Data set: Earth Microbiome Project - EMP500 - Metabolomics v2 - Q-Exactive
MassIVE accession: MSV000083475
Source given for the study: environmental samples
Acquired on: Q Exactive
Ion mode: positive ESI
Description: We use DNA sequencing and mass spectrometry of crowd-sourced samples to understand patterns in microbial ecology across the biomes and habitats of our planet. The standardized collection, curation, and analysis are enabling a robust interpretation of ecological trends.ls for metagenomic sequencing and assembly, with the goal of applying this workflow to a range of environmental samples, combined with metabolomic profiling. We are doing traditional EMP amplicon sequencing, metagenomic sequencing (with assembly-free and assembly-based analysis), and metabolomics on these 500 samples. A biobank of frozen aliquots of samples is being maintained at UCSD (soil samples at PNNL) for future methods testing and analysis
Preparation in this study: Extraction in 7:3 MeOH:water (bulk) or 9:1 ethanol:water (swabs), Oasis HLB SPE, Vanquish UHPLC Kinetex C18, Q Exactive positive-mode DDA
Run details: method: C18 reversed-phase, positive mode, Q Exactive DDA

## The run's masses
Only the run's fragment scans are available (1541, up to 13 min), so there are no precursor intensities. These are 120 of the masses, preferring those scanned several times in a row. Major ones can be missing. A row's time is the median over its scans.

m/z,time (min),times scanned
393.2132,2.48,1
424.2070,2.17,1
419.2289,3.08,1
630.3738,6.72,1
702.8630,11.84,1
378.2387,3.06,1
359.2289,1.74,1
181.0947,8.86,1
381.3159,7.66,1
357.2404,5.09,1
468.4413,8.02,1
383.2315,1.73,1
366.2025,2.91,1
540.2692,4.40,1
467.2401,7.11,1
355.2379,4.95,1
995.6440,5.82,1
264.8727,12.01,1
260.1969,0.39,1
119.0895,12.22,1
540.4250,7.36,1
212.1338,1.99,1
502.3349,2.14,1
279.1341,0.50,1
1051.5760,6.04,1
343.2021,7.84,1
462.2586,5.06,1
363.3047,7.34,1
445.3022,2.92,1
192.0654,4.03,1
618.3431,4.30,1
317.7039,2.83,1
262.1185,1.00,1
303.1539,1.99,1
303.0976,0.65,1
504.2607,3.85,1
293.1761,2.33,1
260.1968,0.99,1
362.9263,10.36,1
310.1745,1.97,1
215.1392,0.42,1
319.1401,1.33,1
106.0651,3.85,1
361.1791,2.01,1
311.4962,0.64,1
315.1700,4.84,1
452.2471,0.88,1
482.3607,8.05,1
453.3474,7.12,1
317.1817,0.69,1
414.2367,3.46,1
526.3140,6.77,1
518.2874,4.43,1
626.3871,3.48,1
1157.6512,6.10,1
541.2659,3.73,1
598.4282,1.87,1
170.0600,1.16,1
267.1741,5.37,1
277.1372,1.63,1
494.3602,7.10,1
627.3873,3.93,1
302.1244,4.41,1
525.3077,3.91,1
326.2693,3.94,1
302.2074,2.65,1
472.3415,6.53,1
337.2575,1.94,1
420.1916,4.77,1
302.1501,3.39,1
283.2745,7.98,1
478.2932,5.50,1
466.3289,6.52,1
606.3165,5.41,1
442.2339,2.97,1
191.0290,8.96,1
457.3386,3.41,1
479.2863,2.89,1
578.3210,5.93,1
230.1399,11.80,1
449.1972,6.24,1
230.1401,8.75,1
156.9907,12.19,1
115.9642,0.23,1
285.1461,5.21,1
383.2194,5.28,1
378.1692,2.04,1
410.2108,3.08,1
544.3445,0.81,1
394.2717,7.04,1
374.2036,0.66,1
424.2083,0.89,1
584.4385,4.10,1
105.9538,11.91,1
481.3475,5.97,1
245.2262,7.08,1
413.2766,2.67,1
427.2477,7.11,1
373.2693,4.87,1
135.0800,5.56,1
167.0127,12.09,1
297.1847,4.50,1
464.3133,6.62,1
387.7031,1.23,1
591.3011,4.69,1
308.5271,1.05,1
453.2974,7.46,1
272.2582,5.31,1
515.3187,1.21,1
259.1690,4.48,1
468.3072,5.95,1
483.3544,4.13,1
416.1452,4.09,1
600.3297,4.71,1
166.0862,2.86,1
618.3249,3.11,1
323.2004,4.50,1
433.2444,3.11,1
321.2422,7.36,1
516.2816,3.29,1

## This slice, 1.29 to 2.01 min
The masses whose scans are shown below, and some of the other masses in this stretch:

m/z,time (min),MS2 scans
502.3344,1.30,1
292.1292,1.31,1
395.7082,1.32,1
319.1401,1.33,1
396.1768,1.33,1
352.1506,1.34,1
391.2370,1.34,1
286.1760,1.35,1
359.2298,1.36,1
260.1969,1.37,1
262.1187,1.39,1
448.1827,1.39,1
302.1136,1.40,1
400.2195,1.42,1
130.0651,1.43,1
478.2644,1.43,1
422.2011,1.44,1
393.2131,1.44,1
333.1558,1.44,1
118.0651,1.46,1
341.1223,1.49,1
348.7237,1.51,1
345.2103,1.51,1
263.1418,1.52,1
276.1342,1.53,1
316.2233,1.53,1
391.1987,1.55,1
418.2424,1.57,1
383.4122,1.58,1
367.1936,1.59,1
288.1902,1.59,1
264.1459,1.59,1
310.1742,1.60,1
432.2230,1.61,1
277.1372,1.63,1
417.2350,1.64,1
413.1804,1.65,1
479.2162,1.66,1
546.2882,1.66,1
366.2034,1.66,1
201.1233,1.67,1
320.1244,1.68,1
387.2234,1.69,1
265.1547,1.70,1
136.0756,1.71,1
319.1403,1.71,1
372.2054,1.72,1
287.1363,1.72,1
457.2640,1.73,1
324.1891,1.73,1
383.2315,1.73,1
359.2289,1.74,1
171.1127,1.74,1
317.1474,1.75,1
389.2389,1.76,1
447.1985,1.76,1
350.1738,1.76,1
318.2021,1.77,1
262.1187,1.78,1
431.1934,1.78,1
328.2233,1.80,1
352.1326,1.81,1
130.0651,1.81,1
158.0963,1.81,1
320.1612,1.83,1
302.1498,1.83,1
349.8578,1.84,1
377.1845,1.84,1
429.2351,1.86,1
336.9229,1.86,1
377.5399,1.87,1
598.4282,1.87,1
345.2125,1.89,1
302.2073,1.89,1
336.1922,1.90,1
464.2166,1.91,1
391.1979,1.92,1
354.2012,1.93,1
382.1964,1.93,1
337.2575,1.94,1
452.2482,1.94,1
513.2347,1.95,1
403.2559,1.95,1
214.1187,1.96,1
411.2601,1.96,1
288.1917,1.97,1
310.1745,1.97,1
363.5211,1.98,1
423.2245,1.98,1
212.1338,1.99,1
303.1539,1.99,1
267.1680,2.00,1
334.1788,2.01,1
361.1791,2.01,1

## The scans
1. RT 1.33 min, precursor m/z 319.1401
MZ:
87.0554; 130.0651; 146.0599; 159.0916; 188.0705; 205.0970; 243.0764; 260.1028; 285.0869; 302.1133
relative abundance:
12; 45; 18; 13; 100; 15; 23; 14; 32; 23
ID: Likely Asn-Trp, NC(=O)CC(N)C(=O)NC(Cc1c[nH]c2ccccc12)C(=O)O or a close isomer (C15H18N4O4, [M+H]+). Likely class: Carboxylic acids and derivatives.
Annotated peaks:
- m/z 87.0554 C3H7N2O+
- m/z 130.0651 C9H8N+
- m/z 146.0599 C9H8NO+
- m/z 159.0916 C10H11N2+
- m/z 188.0705 C11H10NO2+
- m/z 205.0970 C11H13N2O2+
- m/z 243.0764 C13H11N2O3+
- m/z 260.1028 C13H14N3O3+
- m/z 302.1133 C15H16N3O4+

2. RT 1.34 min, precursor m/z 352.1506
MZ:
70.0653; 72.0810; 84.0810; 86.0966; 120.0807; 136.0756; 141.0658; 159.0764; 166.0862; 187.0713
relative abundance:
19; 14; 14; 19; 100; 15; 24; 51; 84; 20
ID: Likely Glu-Gly-Phe, NC(CCC(=O)O)C(=O)NCC(=O)NC(Cc1ccccc1)C(=O)O or a close isomer (C16H21N3O6, [M+H]+). Likely class: Polypeptides.
Annotated peaks:
- m/z 70.0653 C4H8N+
- m/z 72.0810 C4H10N+
- m/z 84.0810 C5H10N+
- m/z 86.0966 C5H12N+
- m/z 120.0807 C8H10N+
- m/z 136.0756 C8H10NO+
- m/z 141.0658 C6H9N2O2+
- m/z 159.0764 C6H11N2O3+
- m/z 166.0862 C9H12NO2+
- m/z 187.0713 C7H11N2O4+

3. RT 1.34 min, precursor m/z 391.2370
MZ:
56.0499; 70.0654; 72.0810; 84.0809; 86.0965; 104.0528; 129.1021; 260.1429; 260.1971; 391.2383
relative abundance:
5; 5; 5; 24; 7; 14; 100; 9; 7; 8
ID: [M+H]+ of C17H34N4O4S; a weak lead is Leu-Lys-Met, CSCCC(NC(=O)C(CCCCN)NC(=O)C(N)CC(C)C)C(=O)O or something close to it. Likely class: Polypeptides.
Annotated peaks:
- m/z 56.0499 C3H6N+
- m/z 70.0654 C4H8N+
- m/z 72.0810 C4H10N+
- m/z 84.0809 C5H10N+
- m/z 86.0965 C5H12N+
- m/z 104.0528 C4H10NS+
- m/z 129.1021 C6H13N2O+
- m/z 260.1429 C11H22N3O2S+
- m/z 260.1971 C12H26N3O3+
- m/z 391.2383 precursor

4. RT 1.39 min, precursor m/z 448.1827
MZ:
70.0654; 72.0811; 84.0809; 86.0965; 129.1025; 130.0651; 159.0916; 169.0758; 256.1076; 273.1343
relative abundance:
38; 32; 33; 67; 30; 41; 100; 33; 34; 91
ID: Tentative composition C20H26N5O7+. Likely class: Polypeptides.
Structure candidates for C20H25N5O7 [M+H]+, most likely first:
- NC(=O)CC(N)C(=O)NC(Cc1c[nH]c2ccccc12)C(=O)NC(CCC(=O)O)C(=O)O (14%)
- NC(=O)CCC(NC(=O)C(CC(=O)O)NC(=O)C(N)Cc1c[nH]c2ccccc12)C(=O)O (9%)
- NC(=O)CCC(NC(=O)C(Cc1c[nH]c2ccccc12)NC(=O)C(N)CC(=O)O)C(=O)O (8%)
- NC(=O)CC(NC(=O)C(N)Cc1c[nH]c2ccccc12)C(=O)NC(CCC(=O)O)C(=O)O (7%)
- something else (62%)
Annotated peaks:
- m/z 70.0654 C4H8N+
- m/z 72.0811 C4H10N+
- m/z 84.0809 C5H10N+
- m/z 86.0965 C5H12N+
- m/z 129.1025 C6H13N2O+
- m/z 130.0651 C9H8N+
- m/z 159.0916 C10H11N2+
- m/z 169.0758 C11H9N2+
- m/z 256.1076 C14H14N3O2+
- m/z 273.1343 C14H17N4O2+

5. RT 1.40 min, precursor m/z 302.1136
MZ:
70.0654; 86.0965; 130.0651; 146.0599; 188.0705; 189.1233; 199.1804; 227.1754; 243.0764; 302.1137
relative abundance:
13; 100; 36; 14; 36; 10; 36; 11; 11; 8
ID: Comes out with scan 1, and together they fit one molecule, C15H18N4O4, as [M+H]+ there and [M+H-NH3]+ here. That would make the ion C15H16N3O4+.

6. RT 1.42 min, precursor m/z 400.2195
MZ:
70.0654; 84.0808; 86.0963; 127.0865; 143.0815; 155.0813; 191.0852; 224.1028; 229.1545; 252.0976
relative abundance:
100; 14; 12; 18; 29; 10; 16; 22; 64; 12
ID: Tentative composition C17H30N5O6+. The call may need more than this one scan.
Structure candidates for C17H29N5O6 [M+H]+, most likely first:
- CC(NC(=O)C1CCCN1C(=O)CNC(=O)C(N)C(C)C)C(=O)NCC(=O)O (in silico) (12%)
- something else (88%)
Annotated peaks:
- m/z 70.0654 C4H8N+
- m/z 84.0808 C5H10N+
- m/z 86.0963 C5H12N+
- m/z 127.0865 C6H11N2O+
- m/z 143.0815 C6H11N2O2+
- m/z 155.0813 C7H11N2O2+
- m/z 224.1028 C10H14N3O3+
- m/z 229.1545 C11H21N2O3+
- m/z 252.0976 C11H14N3O4+

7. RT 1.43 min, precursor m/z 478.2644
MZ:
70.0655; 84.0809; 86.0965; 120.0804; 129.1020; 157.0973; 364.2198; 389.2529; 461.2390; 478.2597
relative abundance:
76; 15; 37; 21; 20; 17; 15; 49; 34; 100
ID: Precursor loses NH3 to 461.2390. Small ions: 157.0973 C7H13N2O2+, 129.1020 C6H13N2O+, 120.0804 C8H10N+, 86.0965 C5H12N+, 84.0809 C5H10N+, 70.0655 C4H8N+. Ranked ion formulas (unconfirmed): C23H36N5O6+, score 0.12.

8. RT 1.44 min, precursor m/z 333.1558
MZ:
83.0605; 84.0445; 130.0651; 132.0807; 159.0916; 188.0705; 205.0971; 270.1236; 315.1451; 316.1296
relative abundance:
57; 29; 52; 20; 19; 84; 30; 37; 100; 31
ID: [M+H]+ of C16H20N4O4; a weak lead is Glutaminyl-tryptophan, NC(=O)CCC(N)C(=O)NC(Cc1c[nH]c2ccccc12)C(=O)O or something close to it. Likely class: Carboxylic acids and derivatives.
Annotated peaks:
- m/z 83.0605 C4H7N2+
- m/z 84.0445 C4H6NO+
- m/z 130.0651 C9H8N+
- m/z 132.0807 C9H10N+
- m/z 159.0916 C10H11N2+
- m/z 188.0705 C11H10NO2+
- m/z 205.0971 C11H13N2O2+
- m/z 270.1236 C15H16N3O2+
- m/z 315.1451 C16H19N4O3+
- m/z 316.1296 C16H18N3O4+

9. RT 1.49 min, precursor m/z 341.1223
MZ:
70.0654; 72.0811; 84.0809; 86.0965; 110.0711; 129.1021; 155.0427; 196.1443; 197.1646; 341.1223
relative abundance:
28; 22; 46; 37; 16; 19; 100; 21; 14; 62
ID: Small ions: 129.1021 C6H13N2O+, 110.0711 C5H8N3+, 86.0965 C5H12N+, 84.0809 C5H10N+, 72.0811 C4H10N+, 70.0654 C4H8N+. Ranked ion formulas (unconfirmed): C15H18N4NaO4+, score 0.10.

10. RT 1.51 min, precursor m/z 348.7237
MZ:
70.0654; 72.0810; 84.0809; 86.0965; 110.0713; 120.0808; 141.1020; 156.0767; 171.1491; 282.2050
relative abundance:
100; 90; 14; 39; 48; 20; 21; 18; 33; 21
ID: Small ions: 141.1020 C7H13N2O+, 120.0808 C8H10N+, 110.0713 C5H8N3+, 86.0965 C5H12N+, 84.0809 C5H10N+, 72.0810 C4H10N+, 70.0654 C4H8N+.

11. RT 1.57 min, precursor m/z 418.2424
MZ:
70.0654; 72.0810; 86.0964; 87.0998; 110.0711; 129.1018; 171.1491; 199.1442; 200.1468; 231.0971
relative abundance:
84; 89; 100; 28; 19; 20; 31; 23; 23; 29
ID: Small ions: 171.1491 C9H19N2O+, 129.1018 C6H13N2O+, 110.0711 C5H8N3+, 86.0964 C5H12N+, 72.0810 C4H10N+, 70.0654 C4H8N+.

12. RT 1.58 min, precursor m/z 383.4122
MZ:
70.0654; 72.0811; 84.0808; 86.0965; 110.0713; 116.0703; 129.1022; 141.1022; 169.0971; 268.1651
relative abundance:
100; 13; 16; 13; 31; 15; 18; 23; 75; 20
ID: Small ions: 169.0971 C8H13N2O2+, 141.1022 C7H13N2O+, 129.1022 C6H13N2O+, 116.0703 C5H10NO2+, 110.0713 C5H8N3+, 86.0965 C5H12N+, 84.0808 C5H10N+, 72.0811 C4H10N+, 70.0654 C4H8N+.

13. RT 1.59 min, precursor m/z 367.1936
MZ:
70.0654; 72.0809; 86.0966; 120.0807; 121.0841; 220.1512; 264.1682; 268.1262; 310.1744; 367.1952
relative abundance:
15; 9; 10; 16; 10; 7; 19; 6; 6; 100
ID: Small ions: 120.0807 C8H10N+, 86.0966 C5H12N+, 72.0809 C4H10N+, 70.0654 C4H8N+.

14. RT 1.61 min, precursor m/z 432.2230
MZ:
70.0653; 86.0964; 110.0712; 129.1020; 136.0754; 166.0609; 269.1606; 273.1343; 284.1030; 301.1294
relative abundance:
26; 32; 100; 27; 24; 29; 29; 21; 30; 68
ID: Tentative composition C20H34NO9+. A better scan would help confirm this.

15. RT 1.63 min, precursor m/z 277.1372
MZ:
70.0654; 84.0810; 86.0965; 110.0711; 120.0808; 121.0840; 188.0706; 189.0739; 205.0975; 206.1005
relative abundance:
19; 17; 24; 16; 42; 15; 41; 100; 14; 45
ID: Ranked ion formulas (unconfirmed): C15H21N2OS+, score 0.51. Top candidate: [M+H]+ of C15H20N2OS. Under C15H21N2OS+: assigned ions: 206.1005 C12H16NS+, 189.0739 C12H13S+, 120.0808 C8H10N+, 86.0965 C5H12N+, 84.0810 C5H10N+, 70.0654 C4H8N+.

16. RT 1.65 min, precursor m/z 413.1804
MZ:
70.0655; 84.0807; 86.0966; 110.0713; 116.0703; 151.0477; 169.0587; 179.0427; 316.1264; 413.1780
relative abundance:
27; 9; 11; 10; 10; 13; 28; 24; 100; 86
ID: Small ions: 116.0703 C5H10NO2+, 110.0713 C5H8N3+, 86.0966 C5H12N+, 84.0807 C5H10N+, 70.0655 C4H8N+.

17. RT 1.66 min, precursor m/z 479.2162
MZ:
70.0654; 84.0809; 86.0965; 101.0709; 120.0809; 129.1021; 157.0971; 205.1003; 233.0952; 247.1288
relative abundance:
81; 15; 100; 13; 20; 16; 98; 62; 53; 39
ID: Tentative composition C19H35N4O8S+.
Annotated peaks:
- m/z 70.0654 C4H8N+
- m/z 84.0809 C5H10N+
- m/z 86.0965 C5H12N+
- m/z 101.0709 C4H9N2O+
- m/z 120.0809 C8H10N+
- m/z 129.1021 C6H13N2O+
- m/z 157.0971 C7H13N2O2+
- m/z 247.1288 C10H19N2O5+

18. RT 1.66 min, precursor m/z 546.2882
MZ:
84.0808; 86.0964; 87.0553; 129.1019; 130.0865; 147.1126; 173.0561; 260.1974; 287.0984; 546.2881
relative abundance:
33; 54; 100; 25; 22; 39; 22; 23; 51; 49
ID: Tentative composition C22H40N7O9+.
Annotated peaks:
- m/z 84.0808 C5H10N+
- m/z 86.0964 C5H12N+
- m/z 87.0553 C3H7N2O+
- m/z 129.1019 C6H13N2O+
- m/z 130.0865 C6H12NO2+
- m/z 147.1126 C6H15N2O2+
- m/z 260.1974 C12H26N3O3+
- m/z 287.0984 C10H15N4O6+
- m/z 546.2881 precursor

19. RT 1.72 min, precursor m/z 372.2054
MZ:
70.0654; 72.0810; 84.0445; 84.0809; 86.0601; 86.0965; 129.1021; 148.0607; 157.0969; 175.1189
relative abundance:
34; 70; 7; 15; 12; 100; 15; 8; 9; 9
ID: Small ions: 157.0969 C7H13N2O2+, 148.0607 C5H10NO4+, 129.1021 C6H13N2O+, 86.0965 C5H12N+, 86.0601 C4H8NO+, 84.0809 C5H10N+, 84.0445 C4H6NO+, 72.0810 C4H10N+, 70.0654 C4H8N+.

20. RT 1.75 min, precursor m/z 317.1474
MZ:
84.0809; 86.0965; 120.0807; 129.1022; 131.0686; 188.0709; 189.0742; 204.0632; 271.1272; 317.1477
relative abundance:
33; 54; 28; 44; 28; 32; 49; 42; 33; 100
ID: Likely H-Tyr-Leu-OH, CC(C)CC(NC(=O)C(N)Cc1ccc(O)cc1)C(=O)O or a close isomer (C15H22N2O4, [M+Na]+). Likely class: Carboxylic acids and derivatives. This ion alone may not settle the call.
Annotated peaks:
- m/z 84.0809 C5H10N+
- m/z 86.0965 C5H12N+
- m/z 120.0807 C8H10N+
- m/z 129.1022 C6H13N2O+
- m/z 188.0709 C11H10NO2+
- m/z 204.0632 C9H11NNaO3+
- m/z 317.1477 precursor

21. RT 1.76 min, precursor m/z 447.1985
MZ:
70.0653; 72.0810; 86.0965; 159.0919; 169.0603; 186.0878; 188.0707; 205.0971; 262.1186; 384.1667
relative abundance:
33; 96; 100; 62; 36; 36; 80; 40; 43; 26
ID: C20H27N6O6+; most likely C20H26N6O6 as [M+H]+. No structure assigned.
Annotated peaks:
- m/z 70.0653 C4H8N+
- m/z 72.0810 C4H10N+
- m/z 86.0965 C5H12N+
- m/z 159.0919 C10H11N2+
- m/z 169.0603 C7H9N2O3+
- m/z 186.0878 C7H12N3O3+
- m/z 188.0707 C11H10NO2+
- m/z 205.0971 C11H13N2O2+
- m/z 262.1186 C13H16N3O3+
- m/z 384.1667 C19H22N5O4+

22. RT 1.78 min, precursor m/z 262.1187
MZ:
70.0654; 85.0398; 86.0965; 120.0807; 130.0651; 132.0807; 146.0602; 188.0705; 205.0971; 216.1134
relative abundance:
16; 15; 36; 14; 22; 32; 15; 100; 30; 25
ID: The ion is C13H16N3O3+. Likely class: Carboxylic acids and derivatives.
Annotated peaks:
- m/z 70.0654 C4H8N+
- m/z 85.0398 C3H5N2O+
- m/z 86.0965 C5H12N+
- m/z 120.0807 C8H10N+
- m/z 130.0651 C9H8N+
- m/z 132.0807 C9H10N+
- m/z 146.0602 C9H8NO+
- m/z 188.0705 C11H10NO2+
- m/z 205.0971 C11H13N2O2+
- m/z 216.1134 C12H14N3O+

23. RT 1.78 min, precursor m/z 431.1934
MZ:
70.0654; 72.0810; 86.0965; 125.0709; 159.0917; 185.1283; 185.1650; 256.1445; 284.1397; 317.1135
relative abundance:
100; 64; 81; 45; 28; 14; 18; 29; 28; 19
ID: Tentative composition C21H27N4O6+.
Annotated peaks:
- m/z 70.0654 C4H8N+
- m/z 72.0810 C4H10N+
- m/z 86.0965 C5H12N+
- m/z 125.0709 C6H9N2O+
- m/z 159.0917 C10H11N2+
- m/z 185.1283 C9H17N2O2+
- m/z 185.1650 C10H21N2O+
- m/z 256.1445 C15H18N3O+
- m/z 284.1397 C16H18N3O2+
- m/z 317.1135 C16H17N2O5+

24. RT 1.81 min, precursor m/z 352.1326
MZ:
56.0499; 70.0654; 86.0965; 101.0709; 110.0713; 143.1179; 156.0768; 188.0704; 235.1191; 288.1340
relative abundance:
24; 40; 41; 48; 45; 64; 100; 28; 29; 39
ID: Tentative composition C16H22N3O4S+.
Annotated peaks:
- m/z 56.0499 C3H6N+
- m/z 70.0654 C4H8N+
- m/z 86.0965 C5H12N+
- m/z 101.0709 C4H9N2O+
- m/z 110.0713 C5H8N3+
- m/z 143.1179 C7H15N2O+
- m/z 156.0768 C6H10N3O2+
- m/z 188.0704 C11H10NO2+
- m/z 288.1340 C15H18N3O3+

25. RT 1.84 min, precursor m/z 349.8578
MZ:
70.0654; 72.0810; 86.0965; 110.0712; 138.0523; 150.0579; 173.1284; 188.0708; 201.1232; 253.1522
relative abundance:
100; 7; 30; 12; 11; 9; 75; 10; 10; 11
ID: Small ions: 110.0712 C5H8N3+, 86.0965 C5H12N+, 72.0810 C4H10N+, 70.0654 C4H8N+.

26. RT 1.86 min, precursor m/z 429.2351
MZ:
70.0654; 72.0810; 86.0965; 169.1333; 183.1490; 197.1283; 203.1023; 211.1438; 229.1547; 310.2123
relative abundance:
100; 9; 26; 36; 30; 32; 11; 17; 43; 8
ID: C19H33N4O7+; most likely C19H32N4O7 as [M+H]+. No structure assigned. Likely class: Polypeptides.
Annotated peaks:
- m/z 70.0654 C4H8N+
- m/z 72.0810 C4H10N+
- m/z 86.0965 C5H12N+
- m/z 169.1333 C9H17N2O+
- m/z 183.1490 C10H19N2O+
- m/z 197.1283 C10H17N2O2+
- m/z 203.1023 C8H15N2O4+
- m/z 211.1438 C11H19N2O2+
- m/z 229.1547 C11H21N2O3+
- m/z 310.2123 C16H28N3O3+

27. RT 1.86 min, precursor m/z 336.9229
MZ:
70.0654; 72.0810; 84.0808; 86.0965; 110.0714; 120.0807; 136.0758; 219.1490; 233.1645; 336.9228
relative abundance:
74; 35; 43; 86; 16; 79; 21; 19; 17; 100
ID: Small ions: 136.0758 C8H10NO+, 120.0807 C8H10N+, 110.0714 C5H8N3+, 86.0965 C5H12N+, 84.0808 C5H10N+, 72.0810 C4H10N+, 70.0654 C4H8N+.

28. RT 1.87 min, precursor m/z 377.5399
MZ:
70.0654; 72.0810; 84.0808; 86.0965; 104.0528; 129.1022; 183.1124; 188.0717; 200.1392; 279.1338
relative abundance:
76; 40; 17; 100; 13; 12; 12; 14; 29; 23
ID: Small ions: 129.1022 C6H13N2O+, 86.0965 C5H12N+, 84.0808 C5H10N+, 72.0810 C4H10N+, 70.0654 C4H8N+.

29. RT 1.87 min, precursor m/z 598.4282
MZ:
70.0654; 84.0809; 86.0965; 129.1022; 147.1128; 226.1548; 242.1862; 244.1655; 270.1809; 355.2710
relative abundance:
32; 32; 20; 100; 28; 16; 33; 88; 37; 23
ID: Tentative composition C29H56N7O6+.
Annotated peaks:
- m/z 70.0654 C4H8N+
- m/z 84.0809 C5H10N+
- m/z 86.0965 C5H12N+
- m/z 129.1022 C6H13N2O+
- m/z 147.1128 C6H15N2O2+
- m/z 226.1548 C11H20N3O2+
- m/z 242.1862 C12H24N3O2+
- m/z 244.1655 C11H22N3O3+
- m/z 270.1809 C13H24N3O3+
- m/z 355.2710 C18H35N4O3+

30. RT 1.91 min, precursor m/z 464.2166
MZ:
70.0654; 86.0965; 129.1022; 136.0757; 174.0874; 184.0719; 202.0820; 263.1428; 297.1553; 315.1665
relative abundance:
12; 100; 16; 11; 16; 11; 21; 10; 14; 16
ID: C18H34N5O7S+; most likely C18H33N5O7S as [M+H]+. No structure assigned. Likely class: Polypeptides.
Structure candidates for C18H33N5O7S [M+H]+, most likely first:
- CCC(C)C(NC(=O)C(CO)NC(=O)C(N)CC(N)=O)C(=O)NC(CCSC)C(=O)O (in silico) (10%)
- CSCCC(NC(=O)C(CC(C)C)NC(=O)C(CO)NC(=O)C(N)CC(N)=O)C(=O)O (in silico) (6%)
- something else (84%)
Annotated peaks:
- m/z 70.0654 C4H8N+
- m/z 86.0965 C5H12N+
- m/z 129.1022 C6H13N2O+
- m/z 136.0757 C8H10NO+
- m/z 174.0874 C6H12N3O3+
- m/z 184.0719 C7H10N3O3+
- m/z 202.0820 C7H12N3O4+
- m/z 263.1428 C11H23N2O3S+
- m/z 297.1553 C13H21N4O4+
- m/z 315.1665 C13H23N4O5+

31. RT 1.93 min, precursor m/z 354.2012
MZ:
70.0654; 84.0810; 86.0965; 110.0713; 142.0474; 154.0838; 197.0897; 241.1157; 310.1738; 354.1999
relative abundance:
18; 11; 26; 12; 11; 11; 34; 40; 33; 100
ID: C15H29N3NaO5+; most likely C15H29N3O5 as [M+Na]+. No structure assigned.
Annotated peaks:
- m/z 70.0654 C4H8N+
- m/z 84.0810 C5H10N+
- m/z 86.0965 C5H12N+
- m/z 110.0713 C5H8N3+
- m/z 142.0474 C4H9NNaO3+
- m/z 154.0838 C6H13NNaO2+
- m/z 197.0897 C7H14N2NaO3+
- m/z 241.1157 C9H18N2NaO4+
- m/z 310.1738 C13H25N3NaO4+
- m/z 354.1999 precursor

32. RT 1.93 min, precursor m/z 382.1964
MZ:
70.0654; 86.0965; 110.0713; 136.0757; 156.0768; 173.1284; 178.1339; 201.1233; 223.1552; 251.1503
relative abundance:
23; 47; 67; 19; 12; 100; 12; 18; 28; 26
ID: [M+H]+ of C18H27N3O6; a weak lead is Ile-Ser-Tyr, CCC(C)C(N)C(=O)NC(CO)C(=O)NC(Cc1ccc(O)cc1)C(=O)O or something close to it. Likely class: Polypeptides.
Structure candidates for C18H27N3O6 [M+H]+, most likely first:
- Ile-Ser-Tyr, CCC(C)C(N)C(=O)NC(CO)C(=O)NC(Cc1ccc(O)cc1)C(=O)O (14%)
- Leu-Ser-Tyr, CC(C)CC(N)C(=O)NC(CO)C(=O)NC(Cc1ccc(O)cc1)C(=O)O (4%)
- something else (82%)
Annotated peaks:
- m/z 70.0654 C4H8N+
- m/z 86.0965 C5H12N+
- m/z 110.0713 C5H8N3+
- m/z 136.0757 C8H10NO+
- m/z 156.0768 C6H10N3O2+
- m/z 173.1284 C8H17N2O2+
- m/z 178.1339 C10H16N3+
- m/z 201.1233 C9H17N2O3+

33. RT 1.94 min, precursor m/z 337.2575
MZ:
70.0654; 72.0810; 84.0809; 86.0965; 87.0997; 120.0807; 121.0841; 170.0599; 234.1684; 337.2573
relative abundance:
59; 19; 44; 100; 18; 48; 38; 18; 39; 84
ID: Small ions: 120.0807 C8H10N+, 86.0965 C5H12N+, 84.0809 C5H10N+, 72.0810 C4H10N+, 70.0654 C4H8N+.

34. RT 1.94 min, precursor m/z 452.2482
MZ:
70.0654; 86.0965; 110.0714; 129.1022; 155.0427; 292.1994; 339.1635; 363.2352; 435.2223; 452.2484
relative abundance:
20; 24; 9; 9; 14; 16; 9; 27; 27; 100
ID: Tentative composition C19H35N5NaO6+.
Annotated peaks:
- m/z 70.0654 C4H8N+
- m/z 86.0965 C5H12N+
- m/z 110.0714 C5H8N3+
- m/z 129.1022 C6H13N2O+
- m/z 155.0427 C4H8N2NaO3+
- m/z 292.1994 C14H27N3NaO2+
- m/z 339.1635 C13H24N4NaO5+
- m/z 363.2352 C17H32N4NaO3+
- m/z 435.2223 C19H32N4NaO6+
- m/z 452.2484 precursor

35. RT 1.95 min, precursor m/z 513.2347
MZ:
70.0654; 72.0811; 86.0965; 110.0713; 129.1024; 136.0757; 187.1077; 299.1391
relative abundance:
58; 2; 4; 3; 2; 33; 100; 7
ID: C26H33N4O7+; most likely C26H32N4O7 as [M+H]+. No structure assigned.
Structure candidates for C26H32N4O7 [M+H]+, most likely first:
- CC(NC(=O)C1CCCN1C(=O)C(Cc1ccc(O)cc1)NC(=O)C(N)Cc1ccc(O)cc1)C(=O)O (in silico) (14%)
- something else (86%)
Annotated peaks:
- m/z 70.0654 C4H8N+
- m/z 136.0757 C8H10NO+
- m/z 187.1077 C8H15N2O3+
- m/z 299.1391 C17H19N2O3+

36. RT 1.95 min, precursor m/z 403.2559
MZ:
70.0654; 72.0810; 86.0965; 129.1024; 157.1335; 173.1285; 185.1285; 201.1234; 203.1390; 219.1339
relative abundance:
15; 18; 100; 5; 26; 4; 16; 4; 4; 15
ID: C18H35N4O6+; most likely C18H34N4O6 as [M+H]+. No structure assigned.
Annotated peaks:
- m/z 70.0654 C4H8N+
- m/z 72.0810 C4H10N+
- m/z 86.0965 C5H12N+
- m/z 129.1024 C6H13N2O+
- m/z 157.1335 C8H17N2O+
- m/z 173.1285 C8H17N2O2+
- m/z 185.1285 C9H17N2O2+
- m/z 201.1234 C9H17N2O3+
- m/z 203.1390 C9H19N2O3+
- m/z 219.1339 C9H19N2O4+

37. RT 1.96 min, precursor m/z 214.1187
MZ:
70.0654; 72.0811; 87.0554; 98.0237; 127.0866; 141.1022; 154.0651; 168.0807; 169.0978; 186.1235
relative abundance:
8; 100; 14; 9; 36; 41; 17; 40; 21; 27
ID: The ion is C9H16N3O3+. Likely class: Carboxylic acids and derivatives.
Structure candidates, most likely first:
- Asn-Val, CC(C)C(NC(=O)C(N)CC(N)=O)C(=O)O as [M+H-H2O]+ (14%)
- 2-[(2S,5S)-3,6-dioxo-5-propan-2-ylpiperazin-2-yl]acetamide, CC(C)C1NC(=O)C(CC(N)=O)NC1=O as [M+H]+ (in silico) (7%)
- something else (79%)
Annotated peaks:
- m/z 70.0654 C4H8N+
- m/z 72.0811 C4H10N+
- m/z 87.0554 C3H7N2O+
- m/z 98.0237 C4H4NO2+
- m/z 127.0866 C6H11N2O+
- m/z 141.1022 C7H13N2O+
- m/z 169.0978 C8H13N2O2+
- m/z 186.1235 C8H16N3O2+

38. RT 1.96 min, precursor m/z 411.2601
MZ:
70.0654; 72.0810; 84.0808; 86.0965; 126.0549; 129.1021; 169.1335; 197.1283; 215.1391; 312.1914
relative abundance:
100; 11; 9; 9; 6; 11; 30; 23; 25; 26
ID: C20H35N4O5+; most likely C20H34N4O5 as [M+H]+. No structure assigned. Likely class: Polypeptides.
Structure candidates for C20H34N4O5 [M+H]+, most likely first:
- CC(C)C(N)C(=O)N1CCCC1C(=O)NC(C(=O)N1CCCC1C(=O)O)C(C)C (in silico) (21%)
- Pro-Val-Val-Pro, CC(C)C(NC(=O)C1CCCN1)C(=O)NC(C(=O)N1CCCC1C(=O)O)C(C)C (4%)
- something else (75%)
Annotated peaks:
- m/z 70.0654 C4H8N+
- m/z 72.0810 C4H10N+
- m/z 84.0808 C5H10N+
- m/z 86.0965 C5H12N+
- m/z 126.0549 C6H8NO2+
- m/z 129.1021 C6H13N2O+
- m/z 169.1335 C9H17N2O+
- m/z 197.1283 C10H17N2O2+
- m/z 215.1391 C10H19N2O3+
- m/z 312.1914 C15H26N3O4+

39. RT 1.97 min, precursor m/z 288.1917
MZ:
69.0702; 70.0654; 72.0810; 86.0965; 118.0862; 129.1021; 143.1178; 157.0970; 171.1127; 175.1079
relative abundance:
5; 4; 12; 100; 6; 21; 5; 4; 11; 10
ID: [M+H]+ of C13H25N3O4; a weak lead is Ile-Gly-Val, CCC(C)C(N)C(=O)NCC(=O)NC(C(=O)O)C(C)C or something close to it. Likely class: Polypeptides.
Annotated peaks:
- m/z 69.0702 C5H9+
- m/z 70.0654 C4H8N+
- m/z 72.0810 C4H10N+
- m/z 86.0965 C5H12N+
- m/z 118.0862 C5H12NO2+
- m/z 129.1021 C6H13N2O+
- m/z 143.1178 C7H15N2O+
- m/z 171.1127 C8H15N2O2+
- m/z 175.1079 C7H15N2O3+

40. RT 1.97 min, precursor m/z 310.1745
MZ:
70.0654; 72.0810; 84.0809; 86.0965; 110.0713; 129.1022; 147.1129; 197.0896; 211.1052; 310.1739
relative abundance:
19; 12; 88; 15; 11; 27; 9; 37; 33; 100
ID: Elutes with scan 39, and together they fit one molecule, C13H25N3O4, as [M+H]+ there and [M+Na]+ here. So this ion is probably C13H25N3NaO4+.
Annotated peaks:
- m/z 70.0654 C4H8N+
- m/z 72.0810 C4H10N+
- m/z 84.0809 C5H10N+
- m/z 86.0965 C5H12N+
- m/z 110.0713 C5H8N3+
- m/z 129.1022 C6H13N2O+
- m/z 147.1129 C6H15N2O2+
- m/z 197.0896 C7H14N2NaO3+
- m/z 211.1052 C8H16N2NaO3+
- m/z 310.1739 precursor

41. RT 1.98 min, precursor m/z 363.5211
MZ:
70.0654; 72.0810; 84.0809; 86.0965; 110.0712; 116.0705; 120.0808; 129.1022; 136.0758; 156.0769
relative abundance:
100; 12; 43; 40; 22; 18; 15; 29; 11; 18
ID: Small ions: 156.0769 C6H10N3O2+, 136.0758 C8H10NO+, 129.1022 C6H13N2O+, 120.0808 C8H10N+, 116.0705 C5H10NO2+, 110.0712 C5H8N3+, 86.0965 C5H12N+, 84.0809 C5H10N+, 72.0810 C4H10N+, 70.0654 C4H8N+.

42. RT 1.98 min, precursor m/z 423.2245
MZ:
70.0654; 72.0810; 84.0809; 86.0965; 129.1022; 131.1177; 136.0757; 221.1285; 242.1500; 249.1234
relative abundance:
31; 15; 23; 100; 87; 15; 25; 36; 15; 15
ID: [M+H]+ of C20H30N4O6; a weak lead is Ile-Gln-Tyr, CCC(C)C(N)C(=O)NC(CCC(N)=O)C(=O)NC(Cc1ccc(O)cc1)C(=O)O or something close to it.
Structure candidates for C20H30N4O6 [M+H]+, most likely first:
- Ile-Gln-Tyr, CCC(C)C(N)C(=O)NC(CCC(N)=O)C(=O)NC(Cc1ccc(O)cc1)C(=O)O (22%)
- Leu-Gln-Tyr, CC(C)CC(N)C(=O)NC(CCC(N)=O)C(=O)NC(Cc1ccc(O)cc1)C(=O)O (4%)
- something else (74%)
Annotated peaks:
- m/z 70.0654 C4H8N+
- m/z 72.0810 C4H10N+
- m/z 84.0809 C5H10N+
- m/z 86.0965 C5H12N+
- m/z 129.1022 C6H13N2O+
- m/z 131.1177 C6H15N2O+
- m/z 136.0757 C8H10NO+
- m/z 221.1285 C12H17N2O2+
- m/z 242.1500 C11H20N3O3+
- m/z 249.1234 C13H17N2O3+

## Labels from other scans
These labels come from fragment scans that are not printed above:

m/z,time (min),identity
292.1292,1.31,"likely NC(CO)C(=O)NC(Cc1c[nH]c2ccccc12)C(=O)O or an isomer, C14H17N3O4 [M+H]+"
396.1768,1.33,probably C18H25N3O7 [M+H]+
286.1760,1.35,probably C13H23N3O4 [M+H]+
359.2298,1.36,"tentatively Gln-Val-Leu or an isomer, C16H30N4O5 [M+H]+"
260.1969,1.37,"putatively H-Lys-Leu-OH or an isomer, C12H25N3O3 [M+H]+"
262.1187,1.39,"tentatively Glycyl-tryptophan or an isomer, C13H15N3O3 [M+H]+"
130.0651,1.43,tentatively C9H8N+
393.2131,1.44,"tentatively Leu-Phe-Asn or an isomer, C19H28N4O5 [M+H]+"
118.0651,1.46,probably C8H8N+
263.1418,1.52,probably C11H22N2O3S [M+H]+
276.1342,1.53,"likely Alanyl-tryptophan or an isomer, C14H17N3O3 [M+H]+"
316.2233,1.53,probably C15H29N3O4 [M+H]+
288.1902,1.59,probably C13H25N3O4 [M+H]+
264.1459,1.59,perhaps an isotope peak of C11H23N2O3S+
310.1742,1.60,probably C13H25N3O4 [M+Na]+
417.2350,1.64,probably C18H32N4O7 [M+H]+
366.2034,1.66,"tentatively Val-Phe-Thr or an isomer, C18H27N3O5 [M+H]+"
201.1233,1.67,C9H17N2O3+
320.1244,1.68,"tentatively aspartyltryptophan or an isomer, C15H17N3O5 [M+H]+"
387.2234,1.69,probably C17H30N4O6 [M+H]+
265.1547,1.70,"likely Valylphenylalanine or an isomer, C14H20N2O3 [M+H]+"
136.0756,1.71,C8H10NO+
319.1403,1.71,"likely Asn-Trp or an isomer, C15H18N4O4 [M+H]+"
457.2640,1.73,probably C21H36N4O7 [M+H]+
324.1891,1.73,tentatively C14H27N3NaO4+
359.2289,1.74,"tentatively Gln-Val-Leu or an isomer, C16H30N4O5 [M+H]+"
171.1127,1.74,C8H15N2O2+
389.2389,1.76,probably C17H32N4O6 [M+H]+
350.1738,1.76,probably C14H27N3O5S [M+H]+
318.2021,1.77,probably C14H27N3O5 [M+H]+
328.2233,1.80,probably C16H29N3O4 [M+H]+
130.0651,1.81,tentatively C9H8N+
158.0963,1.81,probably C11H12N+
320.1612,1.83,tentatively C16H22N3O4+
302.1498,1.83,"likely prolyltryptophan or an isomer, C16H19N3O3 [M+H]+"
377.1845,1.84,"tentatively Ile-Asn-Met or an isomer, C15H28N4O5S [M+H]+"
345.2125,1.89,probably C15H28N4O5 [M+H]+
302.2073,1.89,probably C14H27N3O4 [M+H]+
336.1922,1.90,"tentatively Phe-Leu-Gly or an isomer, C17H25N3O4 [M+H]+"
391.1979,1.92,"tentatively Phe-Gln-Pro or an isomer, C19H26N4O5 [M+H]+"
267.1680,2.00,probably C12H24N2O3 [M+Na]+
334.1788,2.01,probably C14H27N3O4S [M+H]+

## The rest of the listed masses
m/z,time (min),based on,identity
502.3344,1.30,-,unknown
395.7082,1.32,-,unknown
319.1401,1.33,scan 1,"likely Asn-Trp or an isomer, C15H18N4O4 [M+H]+"
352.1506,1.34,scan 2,"likely Glu-Gly-Phe or an isomer, C16H21N3O6 [M+H]+"
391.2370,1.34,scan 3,"tentatively Leu-Lys-Met or an isomer, C17H34N4O4S [M+H]+"
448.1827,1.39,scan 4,tentatively C20H26N5O7+
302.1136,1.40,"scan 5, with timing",probably [M+H-NH3]+ of the molecule that gives 319.1401 (likely Asn-Trp or an isomer)
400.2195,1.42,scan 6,tentatively C17H30N5O6+
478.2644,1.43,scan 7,unknown
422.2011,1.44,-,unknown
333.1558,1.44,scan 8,"tentatively Glutaminyl-tryptophan or an isomer, C16H20N4O4 [M+H]+"
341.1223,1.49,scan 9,unknown
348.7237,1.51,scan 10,unknown
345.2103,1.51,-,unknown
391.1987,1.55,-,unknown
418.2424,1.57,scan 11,unknown
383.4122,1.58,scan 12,unknown
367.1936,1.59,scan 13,unknown
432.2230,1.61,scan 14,tentatively C20H34NO9+
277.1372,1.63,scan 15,unknown
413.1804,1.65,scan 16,unknown
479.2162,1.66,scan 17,tentatively C19H35N4O8S+
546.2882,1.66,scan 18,tentatively C22H40N7O9+
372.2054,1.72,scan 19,unknown
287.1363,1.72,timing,probably [M+Na]+ of the molecule that gives 265.1547 (likely Valylphenylalanine or an isomer)
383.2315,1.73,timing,probably [M+NH4]+ of the molecule that gives 366.2034 (tentatively Val-Phe-Thr or an isomer)
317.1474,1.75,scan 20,"likely H-Tyr-Leu-OH or an isomer, C15H22N2O4 [M+Na]+"
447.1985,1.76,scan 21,probably C20H26N6O6 [M+H]+
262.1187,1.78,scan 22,C13H16N3O3+
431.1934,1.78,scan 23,tentatively C21H27N4O6+
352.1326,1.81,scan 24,tentatively C16H22N3O4S+
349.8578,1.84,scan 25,unknown
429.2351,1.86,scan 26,probably C19H32N4O7 [M+H]+
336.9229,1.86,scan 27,unknown
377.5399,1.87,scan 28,unknown
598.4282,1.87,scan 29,tentatively C29H56N7O6+
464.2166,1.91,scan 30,probably C18H33N5O7S [M+H]+
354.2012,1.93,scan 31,probably C15H29N3O5 [M+Na]+
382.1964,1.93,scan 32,"tentatively Ile-Ser-Tyr or an isomer, C18H27N3O6 [M+H]+"
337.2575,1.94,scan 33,unknown
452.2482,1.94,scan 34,tentatively C19H35N5NaO6+
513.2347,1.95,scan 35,probably C26H32N4O7 [M+H]+
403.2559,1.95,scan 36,probably C18H34N4O6 [M+H]+
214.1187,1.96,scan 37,C9H16N3O3+
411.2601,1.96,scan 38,probably C20H34N4O5 [M+H]+
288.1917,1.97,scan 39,"tentatively Ile-Gly-Val or an isomer, C13H25N3O4 [M+H]+"
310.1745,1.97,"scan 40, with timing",probably [M+Na]+ of the molecule that gives 288.1917 (tentatively Ile-Gly-Val or an isomer)
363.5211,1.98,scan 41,unknown
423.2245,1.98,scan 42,"tentatively Ile-Gln-Tyr or an isomer, C20H30N4O6 [M+H]+"
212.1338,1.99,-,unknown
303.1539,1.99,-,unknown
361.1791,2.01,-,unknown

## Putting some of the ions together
- At 1.33 min, 2 masses probably come from one molecule, likely Asn-Trp or an isomer (C15H18N4O4): 319.1401 [M+H]+ and 302.1136 [M+H-NH3]+.
- At 1.66 min, 2 masses probably come from one molecule, tentatively Val-Phe-Thr or an isomer (C18H27N3O5): 366.2034 [M+H]+ and 383.2315 [M+NH4]+.
- At 1.70 min, 2 masses probably come from one molecule, likely Valylphenylalanine or an isomer (C14H20N2O3): 265.1547 [M+H]+ and 287.1363 [M+Na]+.
- At 1.97 min, 2 masses probably come from one molecule, tentatively Ile-Gly-Val or an isomer (C13H25N3O4): 288.1917 [M+H]+ and 310.1745 [M+Na]+.